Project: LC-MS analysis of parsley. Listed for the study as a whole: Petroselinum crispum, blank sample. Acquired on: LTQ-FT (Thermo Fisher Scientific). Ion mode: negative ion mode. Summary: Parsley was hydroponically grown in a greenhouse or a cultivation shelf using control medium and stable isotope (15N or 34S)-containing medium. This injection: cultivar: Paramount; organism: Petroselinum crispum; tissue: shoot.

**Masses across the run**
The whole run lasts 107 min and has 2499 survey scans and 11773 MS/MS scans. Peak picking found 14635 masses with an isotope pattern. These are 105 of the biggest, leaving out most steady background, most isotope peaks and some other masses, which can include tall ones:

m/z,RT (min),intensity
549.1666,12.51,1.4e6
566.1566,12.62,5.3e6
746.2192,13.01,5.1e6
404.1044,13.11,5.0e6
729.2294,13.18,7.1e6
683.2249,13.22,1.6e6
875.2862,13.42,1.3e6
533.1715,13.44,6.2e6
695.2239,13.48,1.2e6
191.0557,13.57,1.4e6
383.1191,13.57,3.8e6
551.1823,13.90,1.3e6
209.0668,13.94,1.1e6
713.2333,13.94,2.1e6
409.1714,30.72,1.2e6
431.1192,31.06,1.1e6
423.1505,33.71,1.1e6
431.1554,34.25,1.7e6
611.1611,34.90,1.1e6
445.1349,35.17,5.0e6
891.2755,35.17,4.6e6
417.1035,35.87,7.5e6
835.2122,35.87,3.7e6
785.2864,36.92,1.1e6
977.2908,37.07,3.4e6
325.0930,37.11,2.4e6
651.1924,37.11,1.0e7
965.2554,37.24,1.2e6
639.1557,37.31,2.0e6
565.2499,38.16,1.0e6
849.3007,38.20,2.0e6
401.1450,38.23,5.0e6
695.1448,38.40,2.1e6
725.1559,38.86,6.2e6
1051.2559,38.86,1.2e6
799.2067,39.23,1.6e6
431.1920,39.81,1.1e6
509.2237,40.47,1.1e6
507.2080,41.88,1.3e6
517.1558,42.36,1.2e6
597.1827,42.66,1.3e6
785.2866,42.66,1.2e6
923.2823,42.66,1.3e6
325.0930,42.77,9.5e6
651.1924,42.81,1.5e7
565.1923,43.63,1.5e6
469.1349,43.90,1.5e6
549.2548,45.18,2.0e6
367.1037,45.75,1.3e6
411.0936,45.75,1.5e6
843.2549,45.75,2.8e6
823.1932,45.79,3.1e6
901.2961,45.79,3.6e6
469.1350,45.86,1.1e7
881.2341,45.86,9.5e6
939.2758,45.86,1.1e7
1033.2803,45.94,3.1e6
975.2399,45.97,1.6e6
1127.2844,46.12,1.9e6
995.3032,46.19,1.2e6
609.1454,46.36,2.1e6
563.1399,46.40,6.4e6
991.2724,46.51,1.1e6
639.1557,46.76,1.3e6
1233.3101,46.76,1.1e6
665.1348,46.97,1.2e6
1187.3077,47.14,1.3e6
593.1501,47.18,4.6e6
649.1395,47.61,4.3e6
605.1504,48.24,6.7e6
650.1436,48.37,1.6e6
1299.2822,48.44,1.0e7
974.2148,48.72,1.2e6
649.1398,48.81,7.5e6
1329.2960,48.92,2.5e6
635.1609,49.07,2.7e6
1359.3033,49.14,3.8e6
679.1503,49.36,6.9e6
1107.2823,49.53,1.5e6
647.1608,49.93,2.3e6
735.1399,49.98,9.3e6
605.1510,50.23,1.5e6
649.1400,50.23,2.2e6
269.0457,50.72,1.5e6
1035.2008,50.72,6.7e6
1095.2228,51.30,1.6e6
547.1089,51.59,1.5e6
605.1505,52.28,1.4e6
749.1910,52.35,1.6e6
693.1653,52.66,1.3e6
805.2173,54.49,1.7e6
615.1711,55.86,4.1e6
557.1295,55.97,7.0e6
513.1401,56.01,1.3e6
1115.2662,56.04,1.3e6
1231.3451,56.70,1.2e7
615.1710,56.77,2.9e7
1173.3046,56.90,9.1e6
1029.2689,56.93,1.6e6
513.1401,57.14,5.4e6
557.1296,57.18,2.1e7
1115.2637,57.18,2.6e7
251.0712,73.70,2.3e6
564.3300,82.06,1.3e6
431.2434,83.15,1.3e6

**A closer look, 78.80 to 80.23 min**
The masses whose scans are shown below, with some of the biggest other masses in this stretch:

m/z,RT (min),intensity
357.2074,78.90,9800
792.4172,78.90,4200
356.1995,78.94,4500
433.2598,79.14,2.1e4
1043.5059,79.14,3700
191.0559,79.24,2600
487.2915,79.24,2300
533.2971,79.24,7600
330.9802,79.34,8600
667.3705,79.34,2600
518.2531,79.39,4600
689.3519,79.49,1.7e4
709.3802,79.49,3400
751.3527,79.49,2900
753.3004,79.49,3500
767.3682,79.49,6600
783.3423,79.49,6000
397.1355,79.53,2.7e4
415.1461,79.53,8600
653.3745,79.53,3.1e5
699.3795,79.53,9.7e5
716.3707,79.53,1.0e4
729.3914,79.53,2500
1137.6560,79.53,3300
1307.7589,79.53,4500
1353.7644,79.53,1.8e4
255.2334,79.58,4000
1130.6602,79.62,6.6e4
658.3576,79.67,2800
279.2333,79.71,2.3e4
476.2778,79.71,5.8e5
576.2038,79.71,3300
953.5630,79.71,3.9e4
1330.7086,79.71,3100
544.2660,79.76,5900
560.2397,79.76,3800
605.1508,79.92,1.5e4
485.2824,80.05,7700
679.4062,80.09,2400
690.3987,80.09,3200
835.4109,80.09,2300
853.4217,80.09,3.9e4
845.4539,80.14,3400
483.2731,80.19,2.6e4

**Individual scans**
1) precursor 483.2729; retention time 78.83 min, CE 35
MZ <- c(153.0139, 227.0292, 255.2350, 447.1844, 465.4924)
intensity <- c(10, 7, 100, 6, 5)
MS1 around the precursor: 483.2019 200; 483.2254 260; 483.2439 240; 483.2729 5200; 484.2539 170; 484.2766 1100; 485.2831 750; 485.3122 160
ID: Tentative composition C22H44O9P-. A better scan would help confirm this.

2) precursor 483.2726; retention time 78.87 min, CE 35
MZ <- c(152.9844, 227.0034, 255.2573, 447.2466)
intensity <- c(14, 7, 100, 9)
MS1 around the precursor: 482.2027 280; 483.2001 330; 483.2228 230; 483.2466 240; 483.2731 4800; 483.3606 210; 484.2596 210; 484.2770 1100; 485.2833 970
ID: Tentative composition C22H44O9P-. A better scan would help confirm this. Much of the strong signal is not assigned to this ion.

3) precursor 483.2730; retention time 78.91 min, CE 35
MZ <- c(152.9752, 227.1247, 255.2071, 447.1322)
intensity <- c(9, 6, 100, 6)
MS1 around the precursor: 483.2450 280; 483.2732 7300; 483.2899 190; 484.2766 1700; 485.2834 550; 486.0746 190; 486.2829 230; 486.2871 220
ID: Tentative composition C22H44O9P-. A better scan would help confirm this. Much of the strong signal is not assigned to this ion.

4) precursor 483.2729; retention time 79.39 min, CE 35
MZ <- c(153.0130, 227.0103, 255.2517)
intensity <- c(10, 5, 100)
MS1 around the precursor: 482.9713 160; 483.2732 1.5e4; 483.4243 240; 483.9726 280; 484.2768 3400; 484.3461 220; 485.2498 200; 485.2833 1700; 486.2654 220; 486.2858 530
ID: Tentative composition C22H44O9P-. A better scan would help confirm this. Much of the strong signal is not assigned to this ion.

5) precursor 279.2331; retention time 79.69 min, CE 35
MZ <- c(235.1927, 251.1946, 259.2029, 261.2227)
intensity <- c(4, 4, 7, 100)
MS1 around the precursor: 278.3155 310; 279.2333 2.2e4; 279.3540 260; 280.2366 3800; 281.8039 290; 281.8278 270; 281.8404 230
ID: Tentative composition C18H31O2-. A better scan would help confirm this. Confidence 0.70.
Peak assignments:
m/z 261.2227 C18H29O- loss of H2O

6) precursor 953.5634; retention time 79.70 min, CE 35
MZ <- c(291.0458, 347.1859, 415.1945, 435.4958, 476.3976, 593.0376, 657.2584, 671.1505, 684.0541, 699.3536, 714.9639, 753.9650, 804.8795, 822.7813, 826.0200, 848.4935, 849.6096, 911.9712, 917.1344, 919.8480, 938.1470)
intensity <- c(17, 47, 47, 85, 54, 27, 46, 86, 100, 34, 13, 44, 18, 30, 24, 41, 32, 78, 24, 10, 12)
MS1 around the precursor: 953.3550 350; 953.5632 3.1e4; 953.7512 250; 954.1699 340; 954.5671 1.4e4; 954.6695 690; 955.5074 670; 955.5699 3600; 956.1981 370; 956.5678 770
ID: Tentative composition C46H87N2O14P2-. This ion alone may not settle the call. Much of the strong signal is not assigned to this ion.

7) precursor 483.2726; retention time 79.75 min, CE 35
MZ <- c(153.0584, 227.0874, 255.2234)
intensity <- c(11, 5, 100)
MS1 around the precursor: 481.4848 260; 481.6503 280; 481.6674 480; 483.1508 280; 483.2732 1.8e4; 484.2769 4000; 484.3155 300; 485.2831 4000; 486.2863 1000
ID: Tentative composition C22H44O9P-. A better scan would help confirm this.

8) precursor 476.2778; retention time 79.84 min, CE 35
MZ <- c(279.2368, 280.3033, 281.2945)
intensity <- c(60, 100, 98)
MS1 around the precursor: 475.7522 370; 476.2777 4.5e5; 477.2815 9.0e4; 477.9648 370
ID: Tentative composition C23H43NO7P-.

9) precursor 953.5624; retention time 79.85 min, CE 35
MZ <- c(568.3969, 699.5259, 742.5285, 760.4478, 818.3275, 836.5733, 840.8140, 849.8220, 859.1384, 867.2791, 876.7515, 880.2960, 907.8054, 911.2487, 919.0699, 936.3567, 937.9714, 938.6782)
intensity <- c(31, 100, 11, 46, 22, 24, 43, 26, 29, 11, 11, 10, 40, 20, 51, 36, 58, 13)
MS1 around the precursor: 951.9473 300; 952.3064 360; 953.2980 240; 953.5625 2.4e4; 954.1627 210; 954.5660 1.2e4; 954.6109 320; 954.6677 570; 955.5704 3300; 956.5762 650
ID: Tentative composition C46H87N2O14P2-. This ion alone may not settle the call. Much of the strong signal is not assigned to this ion.

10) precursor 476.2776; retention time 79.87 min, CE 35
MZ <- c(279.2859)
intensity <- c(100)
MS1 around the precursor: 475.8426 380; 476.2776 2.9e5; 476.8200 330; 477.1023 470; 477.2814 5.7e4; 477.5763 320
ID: Tentative composition C23H43NO7P-. A better scan would help confirm this. Much of the strong signal is not assigned to this ion.

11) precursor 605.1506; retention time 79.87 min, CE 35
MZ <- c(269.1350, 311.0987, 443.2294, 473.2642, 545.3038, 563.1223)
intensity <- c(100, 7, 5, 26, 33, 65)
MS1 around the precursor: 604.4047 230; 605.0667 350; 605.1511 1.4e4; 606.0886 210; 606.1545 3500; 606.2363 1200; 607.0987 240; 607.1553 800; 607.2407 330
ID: Ion formula C28H29O15-; adduct and structure open. A better scan would help confirm this. Much of the strong signal is not assigned to this ion.

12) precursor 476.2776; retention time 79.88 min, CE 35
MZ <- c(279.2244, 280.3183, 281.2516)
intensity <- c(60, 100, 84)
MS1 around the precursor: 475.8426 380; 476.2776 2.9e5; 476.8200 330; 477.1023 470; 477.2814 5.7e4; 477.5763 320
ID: Tentative composition C23H43NO7P-.

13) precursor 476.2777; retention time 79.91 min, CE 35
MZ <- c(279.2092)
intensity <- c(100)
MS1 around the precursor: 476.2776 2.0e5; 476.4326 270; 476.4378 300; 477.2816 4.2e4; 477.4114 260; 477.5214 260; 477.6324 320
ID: Likely the lipid LPE 18:2 (C23H44NO7P, [M-H]-). A better scan would help confirm this. Confidence 0.70.
Peak assignments:
m/z 279.2092 C14H32O3P- loss of C9H11NO4

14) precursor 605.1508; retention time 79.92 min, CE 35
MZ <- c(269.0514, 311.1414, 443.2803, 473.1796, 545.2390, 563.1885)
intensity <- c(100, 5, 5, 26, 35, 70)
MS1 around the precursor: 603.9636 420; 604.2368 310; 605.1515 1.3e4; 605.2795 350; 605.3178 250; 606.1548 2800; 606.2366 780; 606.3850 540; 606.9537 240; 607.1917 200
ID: Ion formula C28H29O15-; adduct and structure open. A better scan would help confirm this.

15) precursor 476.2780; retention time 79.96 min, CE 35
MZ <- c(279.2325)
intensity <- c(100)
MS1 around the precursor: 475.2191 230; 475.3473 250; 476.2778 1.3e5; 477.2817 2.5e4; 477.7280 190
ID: Tentatively the lipid LPE 18:2 (C23H44NO7P, [M-H]-). Confidence 0.62.
Peak assignments:
m/z 279.2325 C18H31O2- loss of C5H12NO5P

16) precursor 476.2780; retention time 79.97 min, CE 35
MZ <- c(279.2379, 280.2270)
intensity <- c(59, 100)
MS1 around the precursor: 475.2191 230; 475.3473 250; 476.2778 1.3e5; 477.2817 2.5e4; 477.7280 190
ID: Likely the lipid LPE 18:2 (C23H44NO7P, [M-H]-). Confidence 0.75.
Peak assignments:
m/z 280.2270 C17H30NO2- loss of C6H13O5P

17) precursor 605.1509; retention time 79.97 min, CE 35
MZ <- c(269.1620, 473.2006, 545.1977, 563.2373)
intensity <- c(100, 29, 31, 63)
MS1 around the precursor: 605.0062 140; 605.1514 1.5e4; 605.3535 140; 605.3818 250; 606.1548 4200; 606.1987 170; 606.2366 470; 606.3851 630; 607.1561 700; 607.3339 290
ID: Tentative composition C28H29O15-. A better scan would help confirm this. Much of the strong signal is not assigned to this ion.

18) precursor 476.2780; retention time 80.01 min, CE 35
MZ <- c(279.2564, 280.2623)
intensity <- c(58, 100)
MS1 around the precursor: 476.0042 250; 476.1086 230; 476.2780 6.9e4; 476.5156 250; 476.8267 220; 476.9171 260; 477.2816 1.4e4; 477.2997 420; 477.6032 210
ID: Tentative composition C26H34N7O2-.

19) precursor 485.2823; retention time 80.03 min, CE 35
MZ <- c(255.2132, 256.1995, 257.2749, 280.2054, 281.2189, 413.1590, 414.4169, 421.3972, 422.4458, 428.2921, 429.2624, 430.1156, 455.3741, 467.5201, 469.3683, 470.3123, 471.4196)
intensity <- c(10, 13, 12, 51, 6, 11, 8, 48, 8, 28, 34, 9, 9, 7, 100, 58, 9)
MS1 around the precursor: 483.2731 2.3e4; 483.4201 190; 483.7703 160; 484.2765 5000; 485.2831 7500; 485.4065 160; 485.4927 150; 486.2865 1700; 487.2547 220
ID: Tentative composition C29H42O4P-. A better scan would help confirm this. Much of the strong signal is not assigned to this ion.

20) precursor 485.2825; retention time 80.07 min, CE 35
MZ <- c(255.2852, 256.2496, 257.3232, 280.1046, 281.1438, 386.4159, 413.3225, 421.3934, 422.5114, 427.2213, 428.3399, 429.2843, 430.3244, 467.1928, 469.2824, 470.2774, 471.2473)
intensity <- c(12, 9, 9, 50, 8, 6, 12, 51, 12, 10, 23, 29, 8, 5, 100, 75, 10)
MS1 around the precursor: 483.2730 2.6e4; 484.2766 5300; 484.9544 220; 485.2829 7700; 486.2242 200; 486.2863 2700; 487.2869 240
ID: Tentative composition C29H42O4P-. A better scan would help confirm this. Much of the strong signal is not assigned to this ion.

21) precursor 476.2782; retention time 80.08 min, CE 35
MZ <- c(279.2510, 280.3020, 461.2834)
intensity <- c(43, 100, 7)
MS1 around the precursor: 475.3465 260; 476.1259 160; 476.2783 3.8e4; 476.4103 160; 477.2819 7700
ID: Tentative composition C23H43NO7P-. Confidence 0.64.
Peak assignments:
m/z 280.3020 C19H38N- loss of C4H5O7P

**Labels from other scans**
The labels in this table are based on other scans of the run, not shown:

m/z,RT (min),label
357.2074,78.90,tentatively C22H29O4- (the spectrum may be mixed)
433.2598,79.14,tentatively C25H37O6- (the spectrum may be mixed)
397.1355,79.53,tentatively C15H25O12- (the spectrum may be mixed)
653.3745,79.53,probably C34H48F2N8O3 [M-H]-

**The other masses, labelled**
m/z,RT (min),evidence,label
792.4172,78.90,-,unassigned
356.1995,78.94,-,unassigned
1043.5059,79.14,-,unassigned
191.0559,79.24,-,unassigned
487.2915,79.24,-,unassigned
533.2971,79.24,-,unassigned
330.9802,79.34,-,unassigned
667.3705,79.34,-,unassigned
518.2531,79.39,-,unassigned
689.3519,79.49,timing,probably [M+Cl]- of the molecule that gives 653.3745 (C34H48F2N8O3)
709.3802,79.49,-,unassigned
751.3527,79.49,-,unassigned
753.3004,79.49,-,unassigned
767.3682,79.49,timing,probably [M+CF3COO]- of the molecule that gives 653.3745 (C34H48F2N8O3)
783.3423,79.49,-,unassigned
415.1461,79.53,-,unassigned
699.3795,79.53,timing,probably [M+HCOO]- of the molecule that gives 653.3745 (C34H48F2N8O3)
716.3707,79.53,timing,probably [M+NO3]- of the molecule that gives 653.3745 (C34H48F2N8O3)
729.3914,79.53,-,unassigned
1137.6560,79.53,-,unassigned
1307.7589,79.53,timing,probably [2M-H]- of the molecule that gives 653.3745 (C34H48F2N8O3)
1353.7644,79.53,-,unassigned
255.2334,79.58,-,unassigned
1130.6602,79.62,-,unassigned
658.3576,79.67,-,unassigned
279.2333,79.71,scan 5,tentatively C18H31O2-
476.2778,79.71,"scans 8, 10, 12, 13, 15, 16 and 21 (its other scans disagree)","likely LPE 18:2, C23H44NO7P [M-H]-"
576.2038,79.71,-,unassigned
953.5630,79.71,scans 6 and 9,tentatively C46H87N2O14P2- (the spectrum may be mixed)
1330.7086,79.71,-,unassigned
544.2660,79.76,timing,probably [M-H+HCOONa]- of the molecule that gives 476.2778 (likely LPE 18:2)
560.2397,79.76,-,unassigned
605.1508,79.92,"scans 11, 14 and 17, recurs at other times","probably C28H29O15- (the spectrum may be mixed) (perhaps background, or a peak's tail)"
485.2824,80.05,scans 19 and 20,tentatively C29H42O4P- (the spectrum may be mixed)
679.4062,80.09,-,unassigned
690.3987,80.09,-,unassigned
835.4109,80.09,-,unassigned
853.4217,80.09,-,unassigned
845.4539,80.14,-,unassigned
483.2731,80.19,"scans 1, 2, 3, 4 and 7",tentatively C22H44O9P-

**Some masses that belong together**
- At 79.53 min, 6 masses probably come from one molecule, C34H48F2N8O3: 653.3745 [M-H]-, 699.3795 [M+HCOO]-, 689.3519 [M+Cl]-, 716.3707 [M+NO3]-, 767.3682 [M+CF3COO]- and 1307.7589 [2M-H]-.
- At 79.71 min, 2 masses probably come from one molecule, likely LPE 18:2 (C23H44NO7P): 476.2778 [M-H]- and 544.2660 [M-H+HCOONa]-.